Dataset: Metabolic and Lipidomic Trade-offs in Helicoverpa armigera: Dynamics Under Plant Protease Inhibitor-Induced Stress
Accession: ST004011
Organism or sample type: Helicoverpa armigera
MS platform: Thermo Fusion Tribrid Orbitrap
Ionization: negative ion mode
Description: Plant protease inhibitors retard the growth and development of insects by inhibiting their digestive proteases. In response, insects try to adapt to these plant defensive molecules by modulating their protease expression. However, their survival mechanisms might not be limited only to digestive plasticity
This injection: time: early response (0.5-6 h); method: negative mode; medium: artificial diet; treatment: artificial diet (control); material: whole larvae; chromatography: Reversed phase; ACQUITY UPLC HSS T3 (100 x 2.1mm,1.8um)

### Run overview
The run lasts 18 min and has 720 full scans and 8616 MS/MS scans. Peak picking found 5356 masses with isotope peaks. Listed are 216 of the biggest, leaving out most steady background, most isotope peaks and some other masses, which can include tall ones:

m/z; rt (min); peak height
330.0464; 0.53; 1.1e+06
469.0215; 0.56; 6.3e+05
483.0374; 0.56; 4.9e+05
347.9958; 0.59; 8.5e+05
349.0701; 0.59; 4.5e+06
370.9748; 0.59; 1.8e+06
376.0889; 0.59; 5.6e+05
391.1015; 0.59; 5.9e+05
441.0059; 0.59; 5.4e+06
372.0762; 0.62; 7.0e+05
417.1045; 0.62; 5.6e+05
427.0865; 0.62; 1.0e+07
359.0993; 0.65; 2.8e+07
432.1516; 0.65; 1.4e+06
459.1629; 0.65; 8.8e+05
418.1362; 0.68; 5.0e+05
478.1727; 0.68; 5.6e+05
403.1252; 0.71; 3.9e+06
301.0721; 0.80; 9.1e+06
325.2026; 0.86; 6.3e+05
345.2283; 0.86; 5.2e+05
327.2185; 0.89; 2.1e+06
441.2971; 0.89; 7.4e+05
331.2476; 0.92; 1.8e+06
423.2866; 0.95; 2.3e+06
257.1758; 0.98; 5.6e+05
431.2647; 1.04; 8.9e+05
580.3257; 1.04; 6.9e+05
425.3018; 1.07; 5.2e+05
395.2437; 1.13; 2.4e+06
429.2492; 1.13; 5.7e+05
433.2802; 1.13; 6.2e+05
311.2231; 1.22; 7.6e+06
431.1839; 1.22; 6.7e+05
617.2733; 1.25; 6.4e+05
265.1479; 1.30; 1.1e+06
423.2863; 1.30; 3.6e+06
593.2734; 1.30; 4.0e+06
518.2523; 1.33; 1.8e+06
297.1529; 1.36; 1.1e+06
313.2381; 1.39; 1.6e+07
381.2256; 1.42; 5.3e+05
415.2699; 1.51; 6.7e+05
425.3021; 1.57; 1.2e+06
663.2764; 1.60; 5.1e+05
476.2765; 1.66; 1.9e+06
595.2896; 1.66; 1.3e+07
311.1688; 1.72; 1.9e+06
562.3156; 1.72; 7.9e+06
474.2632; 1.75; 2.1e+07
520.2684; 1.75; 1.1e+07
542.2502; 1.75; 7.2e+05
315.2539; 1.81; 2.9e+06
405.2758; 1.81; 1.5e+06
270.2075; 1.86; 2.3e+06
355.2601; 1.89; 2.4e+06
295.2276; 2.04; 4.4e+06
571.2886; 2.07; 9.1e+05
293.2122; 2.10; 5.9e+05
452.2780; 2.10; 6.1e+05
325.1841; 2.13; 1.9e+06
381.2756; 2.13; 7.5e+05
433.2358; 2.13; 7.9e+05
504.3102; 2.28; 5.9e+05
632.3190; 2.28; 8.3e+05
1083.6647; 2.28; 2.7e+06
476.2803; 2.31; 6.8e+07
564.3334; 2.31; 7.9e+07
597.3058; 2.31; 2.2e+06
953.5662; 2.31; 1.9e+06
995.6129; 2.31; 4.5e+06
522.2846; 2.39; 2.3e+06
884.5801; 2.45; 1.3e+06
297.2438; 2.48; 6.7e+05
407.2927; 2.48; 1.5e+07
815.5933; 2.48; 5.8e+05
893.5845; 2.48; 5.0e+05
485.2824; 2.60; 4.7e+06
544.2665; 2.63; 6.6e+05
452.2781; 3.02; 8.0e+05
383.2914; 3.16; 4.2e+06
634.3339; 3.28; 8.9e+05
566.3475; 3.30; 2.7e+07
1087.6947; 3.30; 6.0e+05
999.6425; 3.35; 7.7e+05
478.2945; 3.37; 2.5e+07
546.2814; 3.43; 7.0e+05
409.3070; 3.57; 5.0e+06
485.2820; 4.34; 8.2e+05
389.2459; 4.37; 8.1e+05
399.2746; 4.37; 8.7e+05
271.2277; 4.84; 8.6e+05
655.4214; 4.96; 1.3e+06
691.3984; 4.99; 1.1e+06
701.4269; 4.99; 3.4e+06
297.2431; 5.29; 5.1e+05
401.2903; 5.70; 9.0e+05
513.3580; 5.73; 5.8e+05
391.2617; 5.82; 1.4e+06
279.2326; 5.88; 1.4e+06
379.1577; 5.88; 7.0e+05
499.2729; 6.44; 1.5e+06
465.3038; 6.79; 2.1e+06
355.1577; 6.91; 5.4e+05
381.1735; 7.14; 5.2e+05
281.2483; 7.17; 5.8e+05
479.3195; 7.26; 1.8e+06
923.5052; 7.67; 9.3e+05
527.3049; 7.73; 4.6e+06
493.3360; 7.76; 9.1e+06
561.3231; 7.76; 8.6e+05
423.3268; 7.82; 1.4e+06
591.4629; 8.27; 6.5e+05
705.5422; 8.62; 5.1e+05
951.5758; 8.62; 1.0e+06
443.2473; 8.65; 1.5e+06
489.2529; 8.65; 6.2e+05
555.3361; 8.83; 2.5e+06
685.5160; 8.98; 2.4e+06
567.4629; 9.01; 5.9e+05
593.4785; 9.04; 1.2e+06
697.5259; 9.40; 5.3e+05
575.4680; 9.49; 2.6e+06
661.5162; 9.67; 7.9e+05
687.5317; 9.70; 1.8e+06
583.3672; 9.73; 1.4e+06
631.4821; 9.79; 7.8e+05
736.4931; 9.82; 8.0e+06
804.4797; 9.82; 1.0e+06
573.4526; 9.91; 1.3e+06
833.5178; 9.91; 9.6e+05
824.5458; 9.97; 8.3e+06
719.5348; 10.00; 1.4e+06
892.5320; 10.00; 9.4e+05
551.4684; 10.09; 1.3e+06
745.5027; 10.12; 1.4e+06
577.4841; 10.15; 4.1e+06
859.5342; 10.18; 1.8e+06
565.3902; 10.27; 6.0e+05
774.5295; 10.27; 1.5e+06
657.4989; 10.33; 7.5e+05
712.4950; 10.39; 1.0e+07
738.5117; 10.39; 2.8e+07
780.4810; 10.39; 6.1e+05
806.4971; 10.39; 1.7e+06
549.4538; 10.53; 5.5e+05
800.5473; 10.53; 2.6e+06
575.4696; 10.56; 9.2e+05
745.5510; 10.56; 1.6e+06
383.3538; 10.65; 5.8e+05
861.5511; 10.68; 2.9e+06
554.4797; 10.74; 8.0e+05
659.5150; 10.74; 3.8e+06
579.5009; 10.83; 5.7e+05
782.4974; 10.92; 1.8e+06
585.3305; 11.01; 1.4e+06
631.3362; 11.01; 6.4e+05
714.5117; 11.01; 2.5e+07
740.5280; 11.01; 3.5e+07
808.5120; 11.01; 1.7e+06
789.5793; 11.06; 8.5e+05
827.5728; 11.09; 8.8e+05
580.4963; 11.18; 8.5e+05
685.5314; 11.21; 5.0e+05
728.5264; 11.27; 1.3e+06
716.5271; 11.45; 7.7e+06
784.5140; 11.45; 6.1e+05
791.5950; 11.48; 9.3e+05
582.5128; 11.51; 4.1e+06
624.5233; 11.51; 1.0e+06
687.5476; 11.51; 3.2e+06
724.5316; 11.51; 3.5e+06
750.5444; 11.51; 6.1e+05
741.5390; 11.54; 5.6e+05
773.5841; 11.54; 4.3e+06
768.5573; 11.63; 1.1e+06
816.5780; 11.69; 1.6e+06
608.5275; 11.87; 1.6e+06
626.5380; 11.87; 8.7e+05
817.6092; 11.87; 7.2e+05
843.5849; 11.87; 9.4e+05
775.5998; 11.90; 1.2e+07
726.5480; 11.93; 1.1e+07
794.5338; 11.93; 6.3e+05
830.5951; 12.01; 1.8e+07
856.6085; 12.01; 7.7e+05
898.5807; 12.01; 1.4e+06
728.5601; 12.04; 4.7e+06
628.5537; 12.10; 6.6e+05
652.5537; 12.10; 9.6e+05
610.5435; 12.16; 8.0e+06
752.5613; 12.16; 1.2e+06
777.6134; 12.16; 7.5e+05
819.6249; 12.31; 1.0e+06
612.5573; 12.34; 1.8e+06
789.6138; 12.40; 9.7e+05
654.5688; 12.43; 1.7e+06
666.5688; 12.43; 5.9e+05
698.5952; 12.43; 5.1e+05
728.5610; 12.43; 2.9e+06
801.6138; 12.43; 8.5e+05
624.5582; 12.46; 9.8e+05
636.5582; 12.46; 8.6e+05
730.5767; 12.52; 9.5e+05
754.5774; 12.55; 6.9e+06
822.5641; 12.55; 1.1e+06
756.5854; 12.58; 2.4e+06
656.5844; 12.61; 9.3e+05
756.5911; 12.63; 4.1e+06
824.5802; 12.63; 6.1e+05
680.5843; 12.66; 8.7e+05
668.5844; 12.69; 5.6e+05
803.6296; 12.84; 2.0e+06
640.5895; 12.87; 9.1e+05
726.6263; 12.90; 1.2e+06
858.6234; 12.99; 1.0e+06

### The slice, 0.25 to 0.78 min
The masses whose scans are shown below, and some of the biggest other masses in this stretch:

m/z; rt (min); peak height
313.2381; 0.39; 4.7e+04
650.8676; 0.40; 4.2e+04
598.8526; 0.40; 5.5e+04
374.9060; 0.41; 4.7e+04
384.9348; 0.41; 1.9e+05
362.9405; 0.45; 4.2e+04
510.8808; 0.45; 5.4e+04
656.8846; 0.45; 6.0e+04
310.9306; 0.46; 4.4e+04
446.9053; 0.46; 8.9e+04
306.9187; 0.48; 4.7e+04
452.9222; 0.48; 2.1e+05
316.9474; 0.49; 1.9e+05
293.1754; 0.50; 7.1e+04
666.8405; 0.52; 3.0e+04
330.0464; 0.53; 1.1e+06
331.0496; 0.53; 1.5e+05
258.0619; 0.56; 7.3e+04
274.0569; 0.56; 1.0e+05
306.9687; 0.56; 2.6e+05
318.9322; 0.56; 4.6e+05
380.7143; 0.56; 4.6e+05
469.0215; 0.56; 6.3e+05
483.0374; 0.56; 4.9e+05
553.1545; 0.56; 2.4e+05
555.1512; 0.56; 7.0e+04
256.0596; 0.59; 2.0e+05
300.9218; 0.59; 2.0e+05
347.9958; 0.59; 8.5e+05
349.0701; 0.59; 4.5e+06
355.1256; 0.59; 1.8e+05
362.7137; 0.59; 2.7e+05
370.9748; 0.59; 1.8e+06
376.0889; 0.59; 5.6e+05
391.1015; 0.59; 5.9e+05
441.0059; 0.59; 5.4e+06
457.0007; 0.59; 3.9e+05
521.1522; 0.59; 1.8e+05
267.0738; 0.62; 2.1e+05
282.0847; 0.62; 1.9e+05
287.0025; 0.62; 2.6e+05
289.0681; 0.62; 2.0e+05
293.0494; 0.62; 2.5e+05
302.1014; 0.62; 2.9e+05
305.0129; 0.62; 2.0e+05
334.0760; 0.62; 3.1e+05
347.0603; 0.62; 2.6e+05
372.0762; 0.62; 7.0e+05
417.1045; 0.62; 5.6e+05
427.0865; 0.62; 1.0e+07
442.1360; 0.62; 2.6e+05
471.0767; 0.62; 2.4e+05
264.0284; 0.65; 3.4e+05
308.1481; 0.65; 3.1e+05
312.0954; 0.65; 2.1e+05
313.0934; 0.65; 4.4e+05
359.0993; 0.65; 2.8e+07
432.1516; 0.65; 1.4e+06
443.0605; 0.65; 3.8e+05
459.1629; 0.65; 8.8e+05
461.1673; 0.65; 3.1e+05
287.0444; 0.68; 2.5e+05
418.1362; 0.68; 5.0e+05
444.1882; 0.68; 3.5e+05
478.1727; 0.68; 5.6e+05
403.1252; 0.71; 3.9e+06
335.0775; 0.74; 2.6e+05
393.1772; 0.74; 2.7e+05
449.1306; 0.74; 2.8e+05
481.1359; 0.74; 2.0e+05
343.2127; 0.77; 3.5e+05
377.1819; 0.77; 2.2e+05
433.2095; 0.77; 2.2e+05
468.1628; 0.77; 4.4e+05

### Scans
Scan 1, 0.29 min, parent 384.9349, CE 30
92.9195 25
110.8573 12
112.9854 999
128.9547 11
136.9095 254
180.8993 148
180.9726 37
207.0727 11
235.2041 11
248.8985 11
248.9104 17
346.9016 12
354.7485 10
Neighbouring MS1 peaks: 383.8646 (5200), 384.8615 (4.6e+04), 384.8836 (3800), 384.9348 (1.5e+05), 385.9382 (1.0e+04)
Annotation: Reads as salt cluster ion (C6O6F9Na2-). Estimated probability 0.94.

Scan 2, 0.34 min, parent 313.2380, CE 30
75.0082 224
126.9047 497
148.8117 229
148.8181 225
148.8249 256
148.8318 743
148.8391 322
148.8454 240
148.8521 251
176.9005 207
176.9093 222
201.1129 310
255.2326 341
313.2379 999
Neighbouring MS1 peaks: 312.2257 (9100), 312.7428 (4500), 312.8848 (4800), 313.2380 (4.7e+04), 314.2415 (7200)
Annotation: Ion C18H33O4-, likely [M-H]- of C18H34O4; structure open. Much of the strong signal is not assigned to this ion.

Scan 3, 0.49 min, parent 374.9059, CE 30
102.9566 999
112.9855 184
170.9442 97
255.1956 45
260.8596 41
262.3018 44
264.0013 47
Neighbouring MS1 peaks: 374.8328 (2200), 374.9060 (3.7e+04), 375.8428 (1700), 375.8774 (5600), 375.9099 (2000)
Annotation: Reads as salt cluster ion (C5H5O10ClNa5-). Estimated probability 0.97.

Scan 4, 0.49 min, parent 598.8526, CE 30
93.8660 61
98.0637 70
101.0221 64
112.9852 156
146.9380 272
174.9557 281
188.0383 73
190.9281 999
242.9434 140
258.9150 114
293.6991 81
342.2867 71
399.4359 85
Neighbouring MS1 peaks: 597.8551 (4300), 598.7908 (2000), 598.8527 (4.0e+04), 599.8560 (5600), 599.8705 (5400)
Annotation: Likely inorganic or metal-containing ion. Estimated probability 0.80.

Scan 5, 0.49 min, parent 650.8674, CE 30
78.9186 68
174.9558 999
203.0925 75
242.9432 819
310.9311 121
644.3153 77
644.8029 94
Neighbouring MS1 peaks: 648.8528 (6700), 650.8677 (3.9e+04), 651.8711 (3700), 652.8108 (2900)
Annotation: Likely inorganic or metal-containing ion. A better scan would help confirm this. Estimated probability 0.78.

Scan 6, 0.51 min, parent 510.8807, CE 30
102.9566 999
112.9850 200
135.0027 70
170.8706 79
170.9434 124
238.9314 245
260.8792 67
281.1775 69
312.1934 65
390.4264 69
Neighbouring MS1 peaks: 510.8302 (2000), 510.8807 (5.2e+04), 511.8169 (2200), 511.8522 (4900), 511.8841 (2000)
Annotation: Likely inorganic or metal-containing ion. Estimated probability 0.80.

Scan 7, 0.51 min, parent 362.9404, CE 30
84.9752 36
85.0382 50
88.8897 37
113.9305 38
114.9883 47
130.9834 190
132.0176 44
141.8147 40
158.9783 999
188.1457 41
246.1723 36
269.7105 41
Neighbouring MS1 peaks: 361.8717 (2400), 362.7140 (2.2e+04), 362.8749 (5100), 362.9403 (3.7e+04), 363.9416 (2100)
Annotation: Likely inorganic or metal-containing ion. A better scan would help confirm this. Estimated probability 0.78.

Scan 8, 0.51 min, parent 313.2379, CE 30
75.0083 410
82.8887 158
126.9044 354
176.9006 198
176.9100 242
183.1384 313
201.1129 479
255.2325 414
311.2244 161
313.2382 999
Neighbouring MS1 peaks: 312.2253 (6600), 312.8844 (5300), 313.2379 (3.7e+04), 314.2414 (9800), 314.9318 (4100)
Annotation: Ion C18H33O4-, likely [M-H]- of C18H34O4; structure open. Estimated probability 0.77.
Peaks:
75.0083 C2H3O3-
183.1384 C11H19O2-
201.1129 C10H17O4-
255.2325 C16H31O2- (C2H2O2 lost)
313.2382 C18H33O4- precursor

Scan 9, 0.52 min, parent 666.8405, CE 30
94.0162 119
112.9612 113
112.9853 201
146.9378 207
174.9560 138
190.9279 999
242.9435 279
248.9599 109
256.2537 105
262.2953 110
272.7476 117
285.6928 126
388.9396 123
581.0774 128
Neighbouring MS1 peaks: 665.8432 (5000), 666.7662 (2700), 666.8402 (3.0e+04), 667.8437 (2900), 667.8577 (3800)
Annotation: Likely inorganic or metal-containing ion. Estimated probability 0.65.

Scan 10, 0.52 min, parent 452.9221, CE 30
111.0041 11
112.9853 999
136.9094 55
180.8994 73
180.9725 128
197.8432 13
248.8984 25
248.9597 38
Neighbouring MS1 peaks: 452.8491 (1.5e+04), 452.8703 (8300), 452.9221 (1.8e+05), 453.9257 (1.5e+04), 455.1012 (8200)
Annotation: Likely inorganic or metal-containing ion. Estimated probability 0.80.

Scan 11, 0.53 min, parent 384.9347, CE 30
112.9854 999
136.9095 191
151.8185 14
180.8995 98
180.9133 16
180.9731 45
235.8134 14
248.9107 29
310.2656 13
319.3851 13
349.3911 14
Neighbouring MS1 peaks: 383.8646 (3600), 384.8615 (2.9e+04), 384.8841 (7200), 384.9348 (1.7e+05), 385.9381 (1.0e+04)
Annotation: Reads as salt cluster ion (C6O6F9Na2-). Estimated probability 0.94.

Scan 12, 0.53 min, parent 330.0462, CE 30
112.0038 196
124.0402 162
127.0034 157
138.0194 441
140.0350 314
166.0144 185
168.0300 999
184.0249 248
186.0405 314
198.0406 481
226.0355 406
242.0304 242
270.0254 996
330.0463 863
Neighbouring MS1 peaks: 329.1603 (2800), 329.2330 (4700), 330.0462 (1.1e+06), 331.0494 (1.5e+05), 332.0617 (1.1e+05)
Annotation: Precursor loses C2H4O2 to 270.0254. Formula candidates: C12H12NO10-, score 0.78. The first would be C12H13NO10 as [M-H]-. Under C12H12NO10-: peaks explained: 270.0254 C10H8NO8-, 242.0304 C9H8NO7-, 226.0355 C9H8NO6-, 198.0406 C8H8NO5-, 186.0405 C7H8NO5-, 184.0249 C7H6NO5-, 168.0300 C7H6NO4-, 166.0144 C7H4NO4-, 140.0350 C6H6NO3-, 138.0194 C6H4NO3-, 127.0034 C5H3O4-, 124.0402 C6H6NO2-, 112.0038 C4H2NO3-.

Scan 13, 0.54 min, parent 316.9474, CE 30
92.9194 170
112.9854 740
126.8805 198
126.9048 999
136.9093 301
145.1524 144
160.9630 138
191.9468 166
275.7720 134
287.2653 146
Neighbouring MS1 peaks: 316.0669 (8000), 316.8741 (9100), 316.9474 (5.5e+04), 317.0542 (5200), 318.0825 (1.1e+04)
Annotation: Likely inorganic or metal-containing ion. Estimated probability 0.65.

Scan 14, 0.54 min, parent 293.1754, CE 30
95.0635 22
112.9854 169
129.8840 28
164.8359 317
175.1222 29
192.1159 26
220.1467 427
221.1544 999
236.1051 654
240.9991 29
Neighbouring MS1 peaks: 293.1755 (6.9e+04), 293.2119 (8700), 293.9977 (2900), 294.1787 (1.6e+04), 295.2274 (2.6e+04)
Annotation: Formula candidates: C17H25O4-, score 0.71. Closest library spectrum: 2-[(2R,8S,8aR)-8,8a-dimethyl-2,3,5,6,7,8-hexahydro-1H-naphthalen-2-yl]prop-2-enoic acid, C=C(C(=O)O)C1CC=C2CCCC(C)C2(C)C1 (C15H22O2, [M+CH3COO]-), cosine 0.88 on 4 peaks; too weak to name it.

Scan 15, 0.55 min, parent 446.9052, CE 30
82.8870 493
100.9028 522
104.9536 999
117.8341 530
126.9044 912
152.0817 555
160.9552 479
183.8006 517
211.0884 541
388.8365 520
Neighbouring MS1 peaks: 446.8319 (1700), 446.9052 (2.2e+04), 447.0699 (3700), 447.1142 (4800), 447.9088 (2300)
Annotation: Likely inorganic or metal-containing ion. Estimated probability 0.65.

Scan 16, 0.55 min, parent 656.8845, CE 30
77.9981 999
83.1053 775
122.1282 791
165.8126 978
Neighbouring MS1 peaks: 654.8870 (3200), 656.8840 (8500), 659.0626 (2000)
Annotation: Likely inorganic or metal-containing ion. A better scan would help confirm this. Estimated probability 0.78.

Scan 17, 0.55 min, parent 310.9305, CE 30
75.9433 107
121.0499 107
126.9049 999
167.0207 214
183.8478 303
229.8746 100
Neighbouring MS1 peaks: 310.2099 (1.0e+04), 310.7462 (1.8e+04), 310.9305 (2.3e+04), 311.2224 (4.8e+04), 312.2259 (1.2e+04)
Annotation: Likely inorganic or metal-containing ion. Estimated probability 0.65. The spectrum may be mixed.

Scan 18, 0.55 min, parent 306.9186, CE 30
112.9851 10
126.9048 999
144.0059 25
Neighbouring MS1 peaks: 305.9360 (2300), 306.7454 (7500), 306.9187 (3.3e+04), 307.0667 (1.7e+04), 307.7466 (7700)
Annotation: Likely inorganic or metal-containing ion. A better scan would help confirm this. Estimated probability 0.78.

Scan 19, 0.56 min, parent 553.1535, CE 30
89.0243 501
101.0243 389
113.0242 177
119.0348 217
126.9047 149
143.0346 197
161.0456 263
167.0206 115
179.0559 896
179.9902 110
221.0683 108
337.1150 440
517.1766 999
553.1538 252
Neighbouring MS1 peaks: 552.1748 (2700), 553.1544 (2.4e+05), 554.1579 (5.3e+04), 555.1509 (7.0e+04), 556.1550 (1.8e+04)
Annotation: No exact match. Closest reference: Melezitose, OCC1OC(OC2C(O)C(CO)OC2(CO)OC2OC(CO)C(O)C(O)C2O)C(O)C(O)C1O ([M+Cl]- 539.1384), shifted by +14.0157 (+CH2). Likely C19H34O16, observed as [M+Cl]-. The scaffold is a hypothesis.
Peaks:
89.0243 C3H5O3-
101.0243 C4H5O3-
113.0242 C5H5O3-
119.0348 C4H7O4-
143.0346 C6H7O4-
161.0456 C6H9O5-
179.0559 C6H11O6-
337.1150 C13H21O10-
517.1766 C19H33O16- (HCl lost)
553.1538 C19H34ClO16- precursor

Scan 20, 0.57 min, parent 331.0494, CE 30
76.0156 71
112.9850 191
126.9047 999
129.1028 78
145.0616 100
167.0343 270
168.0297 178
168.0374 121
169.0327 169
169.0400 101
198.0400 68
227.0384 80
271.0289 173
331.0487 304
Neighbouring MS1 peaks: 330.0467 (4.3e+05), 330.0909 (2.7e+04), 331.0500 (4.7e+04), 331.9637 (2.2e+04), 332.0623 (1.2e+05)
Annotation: Precursor loses C2H4O2 to 271.0289.

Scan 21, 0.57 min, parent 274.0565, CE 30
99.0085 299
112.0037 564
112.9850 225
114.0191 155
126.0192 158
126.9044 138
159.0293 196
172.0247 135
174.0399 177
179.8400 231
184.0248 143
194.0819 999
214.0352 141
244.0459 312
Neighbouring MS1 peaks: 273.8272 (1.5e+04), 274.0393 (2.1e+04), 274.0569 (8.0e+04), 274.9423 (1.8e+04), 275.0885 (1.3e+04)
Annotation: The ion is C10H12NO8-. Estimated probability 0.97.
Peaks:
99.0085 C4H3O3-
112.0037 C4H2NO3-
114.0191 C4H4NO3-
126.0192 C5H4NO3-
159.0293 C6H7O5-
172.0247 C6H6NO5-
174.0399 C6H8NO5-
184.0248 C7H6NO5- (C3H6O3 lost)
214.0352 C8H8NO6- (C2H4O2 lost)
244.0459 C9H10NO7- (CH2O lost)

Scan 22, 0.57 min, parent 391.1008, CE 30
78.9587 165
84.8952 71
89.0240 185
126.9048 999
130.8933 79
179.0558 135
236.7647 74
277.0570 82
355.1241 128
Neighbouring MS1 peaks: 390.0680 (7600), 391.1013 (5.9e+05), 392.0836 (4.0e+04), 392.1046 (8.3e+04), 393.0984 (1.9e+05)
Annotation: Precursor loses HCl to 355.1241.

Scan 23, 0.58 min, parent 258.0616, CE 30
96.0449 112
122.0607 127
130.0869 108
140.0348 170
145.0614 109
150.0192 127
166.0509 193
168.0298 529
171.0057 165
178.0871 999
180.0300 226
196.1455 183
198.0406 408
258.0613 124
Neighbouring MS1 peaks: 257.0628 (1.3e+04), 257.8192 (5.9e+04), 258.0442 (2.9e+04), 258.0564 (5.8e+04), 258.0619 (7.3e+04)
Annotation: The ion is C10H12NO7-. Estimated probability 0.92. The spectrum may be mixed.
Peaks:
96.0449 C5H6NO-
122.0607 C7H8NO-
140.0348 C6H6NO3-
150.0192 C7H4NO3-
166.0509 C8H8NO3- (C2H4O4 lost)
168.0298 C7H6NO4- (C3H6O3 lost)
180.0300 C8H6NO4- (C2H6O3 lost)
198.0406 C8H8NO5- (C2H4O2 lost)
258.0613 C10H12NO7- precursor

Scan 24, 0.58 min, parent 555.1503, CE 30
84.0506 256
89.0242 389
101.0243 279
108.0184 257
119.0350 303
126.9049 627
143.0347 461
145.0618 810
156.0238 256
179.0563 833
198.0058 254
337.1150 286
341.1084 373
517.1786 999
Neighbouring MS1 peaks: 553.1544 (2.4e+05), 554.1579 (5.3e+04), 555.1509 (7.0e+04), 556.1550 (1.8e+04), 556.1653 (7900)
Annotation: Ion C19H34ClO16-, likely [M+Cl]- of C19H34O16; structure open. The selected precursor is its M+2 isotope peak. Estimated probability 0.83.

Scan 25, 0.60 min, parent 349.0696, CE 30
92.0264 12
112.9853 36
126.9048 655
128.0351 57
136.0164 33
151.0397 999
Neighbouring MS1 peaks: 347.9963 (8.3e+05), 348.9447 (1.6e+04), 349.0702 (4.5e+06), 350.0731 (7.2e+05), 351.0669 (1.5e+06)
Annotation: Ion C14H18ClO8-, likely [M+Cl]- of C14H18O8; structure open. Estimated probability 0.84.
Candidates for C14H18O8 [M+Cl]-, with the chance of each:
COC(=O)c1ccc(OC2OC(CO)C(O)C(O)C2O)cc1 (49%)
COC(=O)c1cccc(OC2OC(CO)C(O)C(O)C2O)c1 (5%)
not listed (46%)
Peaks:
151.0397 C8H7O3-

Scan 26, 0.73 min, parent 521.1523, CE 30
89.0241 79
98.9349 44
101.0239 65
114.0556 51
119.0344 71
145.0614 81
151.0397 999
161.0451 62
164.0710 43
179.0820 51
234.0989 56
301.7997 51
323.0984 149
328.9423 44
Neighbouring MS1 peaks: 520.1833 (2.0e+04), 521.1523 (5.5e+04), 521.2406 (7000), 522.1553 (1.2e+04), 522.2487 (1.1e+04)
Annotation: The ion is C21H29O15-. Estimated probability 1.00.
Peaks:
89.0241 C3H5O3-
101.0239 C4H5O3-
119.0344 C4H7O4-
151.0397 C8H7O3-
161.0451 C6H9O5-
323.0984 C12H19O10-

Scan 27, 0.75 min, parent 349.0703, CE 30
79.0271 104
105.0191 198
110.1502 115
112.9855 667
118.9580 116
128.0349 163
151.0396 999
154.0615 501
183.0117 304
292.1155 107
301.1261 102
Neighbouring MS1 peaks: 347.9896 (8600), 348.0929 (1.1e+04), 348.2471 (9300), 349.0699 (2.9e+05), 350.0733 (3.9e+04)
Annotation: Best ion formula, uncertain: C14H18ClO8-. A better scan would help confirm this. Much of the strong signal is not assigned to this ion.

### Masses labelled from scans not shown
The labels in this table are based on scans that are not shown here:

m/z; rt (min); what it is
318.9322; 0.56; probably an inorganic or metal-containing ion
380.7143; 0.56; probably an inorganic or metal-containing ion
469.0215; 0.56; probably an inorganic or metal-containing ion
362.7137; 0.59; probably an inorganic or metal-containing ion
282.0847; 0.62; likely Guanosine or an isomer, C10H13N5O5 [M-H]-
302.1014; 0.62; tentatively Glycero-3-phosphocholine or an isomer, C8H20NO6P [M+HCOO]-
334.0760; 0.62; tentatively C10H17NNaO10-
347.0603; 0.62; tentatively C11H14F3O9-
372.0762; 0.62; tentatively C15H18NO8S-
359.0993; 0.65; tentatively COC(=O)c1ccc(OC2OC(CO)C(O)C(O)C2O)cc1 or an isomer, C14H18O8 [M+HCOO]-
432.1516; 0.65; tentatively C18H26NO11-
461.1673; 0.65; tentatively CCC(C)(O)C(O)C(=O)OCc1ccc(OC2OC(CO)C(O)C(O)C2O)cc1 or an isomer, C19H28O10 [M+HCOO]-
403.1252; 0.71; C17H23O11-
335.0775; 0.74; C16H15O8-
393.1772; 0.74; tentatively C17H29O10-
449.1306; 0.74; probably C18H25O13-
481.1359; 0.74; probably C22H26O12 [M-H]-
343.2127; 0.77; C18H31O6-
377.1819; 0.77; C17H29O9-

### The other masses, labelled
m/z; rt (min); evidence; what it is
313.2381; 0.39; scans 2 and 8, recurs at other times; probably C18H34O4 [M-H]- (the spectrum may be mixed) (perhaps background, or a peak's tail)
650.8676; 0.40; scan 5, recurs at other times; probably an inorganic or metal-containing ion (perhaps background, or a peak's tail)
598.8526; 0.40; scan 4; probably an inorganic or metal-containing ion
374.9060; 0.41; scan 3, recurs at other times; probably a salt cluster ion (perhaps background, or a peak's tail)
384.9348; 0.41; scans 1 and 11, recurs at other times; probably a salt cluster ion (perhaps background, or a peak's tail)
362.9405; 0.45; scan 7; probably an inorganic or metal-containing ion
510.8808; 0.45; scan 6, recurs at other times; probably an inorganic or metal-containing ion (perhaps background, or a peak's tail)
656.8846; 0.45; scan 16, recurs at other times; probably an inorganic or metal-containing ion (perhaps background, or a peak's tail)
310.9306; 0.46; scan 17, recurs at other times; probably an inorganic or metal-containing ion (perhaps background, or a peak's tail)
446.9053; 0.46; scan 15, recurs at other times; probably an inorganic or metal-containing ion (perhaps background, or a peak's tail)
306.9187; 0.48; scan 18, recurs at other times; probably an inorganic or metal-containing ion (perhaps background, or a peak's tail)
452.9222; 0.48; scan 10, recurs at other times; probably an inorganic or metal-containing ion (perhaps background, or a peak's tail)
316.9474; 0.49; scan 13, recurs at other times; probably an inorganic or metal-containing ion (perhaps background, or a peak's tail)
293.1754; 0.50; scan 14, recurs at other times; not assigned (perhaps background, or a peak's tail)
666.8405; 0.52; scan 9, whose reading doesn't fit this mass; not assigned
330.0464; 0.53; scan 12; not assigned
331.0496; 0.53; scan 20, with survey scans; probably an isotope peak of 330.0464
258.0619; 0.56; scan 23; C10H12NO7- (the spectrum may be mixed)
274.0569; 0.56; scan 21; C10H12NO8-
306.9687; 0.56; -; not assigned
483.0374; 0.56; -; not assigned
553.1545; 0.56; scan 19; probably C19H34O16 [M+Cl]-
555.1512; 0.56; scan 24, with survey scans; probably an isotope peak of 553.1545
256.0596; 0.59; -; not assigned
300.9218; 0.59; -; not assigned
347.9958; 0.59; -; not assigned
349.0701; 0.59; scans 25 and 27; probably C14H18O8 [M+Cl]-
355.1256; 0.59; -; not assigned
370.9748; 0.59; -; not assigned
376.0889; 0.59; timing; probably [M+NO3]- of the molecule that gives 349.0701 (C14H18O8)
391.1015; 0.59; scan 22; not assigned
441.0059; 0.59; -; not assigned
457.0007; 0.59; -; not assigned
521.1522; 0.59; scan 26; C21H29O15-
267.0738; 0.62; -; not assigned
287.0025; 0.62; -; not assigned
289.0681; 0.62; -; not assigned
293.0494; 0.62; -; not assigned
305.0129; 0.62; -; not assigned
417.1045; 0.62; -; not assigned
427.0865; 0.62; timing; probably [M+HCOO+HCOONa]- of the molecule that gives 359.0993 (tentatively COC(=O)c1ccc(OC2OC(CO)C(O)C(O)C2O)cc1 or an isomer)
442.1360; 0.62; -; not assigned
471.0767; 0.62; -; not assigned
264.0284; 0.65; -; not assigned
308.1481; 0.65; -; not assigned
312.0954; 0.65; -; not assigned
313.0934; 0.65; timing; probably [M-H]- of the molecule that gives 359.0993 (tentatively COC(=O)c1ccc(OC2OC(CO)C(O)C(O)C2O)cc1 or an isomer)
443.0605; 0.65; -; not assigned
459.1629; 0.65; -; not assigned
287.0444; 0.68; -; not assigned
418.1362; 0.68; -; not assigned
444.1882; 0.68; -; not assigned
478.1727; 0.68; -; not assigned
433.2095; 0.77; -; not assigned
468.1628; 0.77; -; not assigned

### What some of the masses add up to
- At 0.59 min, 2 masses probably come from one molecule, C14H18O8: 349.0701 [M+Cl]- and 376.0889 [M+NO3]-.
- At 0.65 min, 3 masses probably come from one molecule, tentatively COC(=O)c1ccc(OC2OC(CO)C(O)C(O)C2O)cc1 or an isomer (C14H18O8): 359.0993 [M+HCOO]-, 313.0934 [M-H]- and 427.0865 [M+HCOO+HCOONa]-.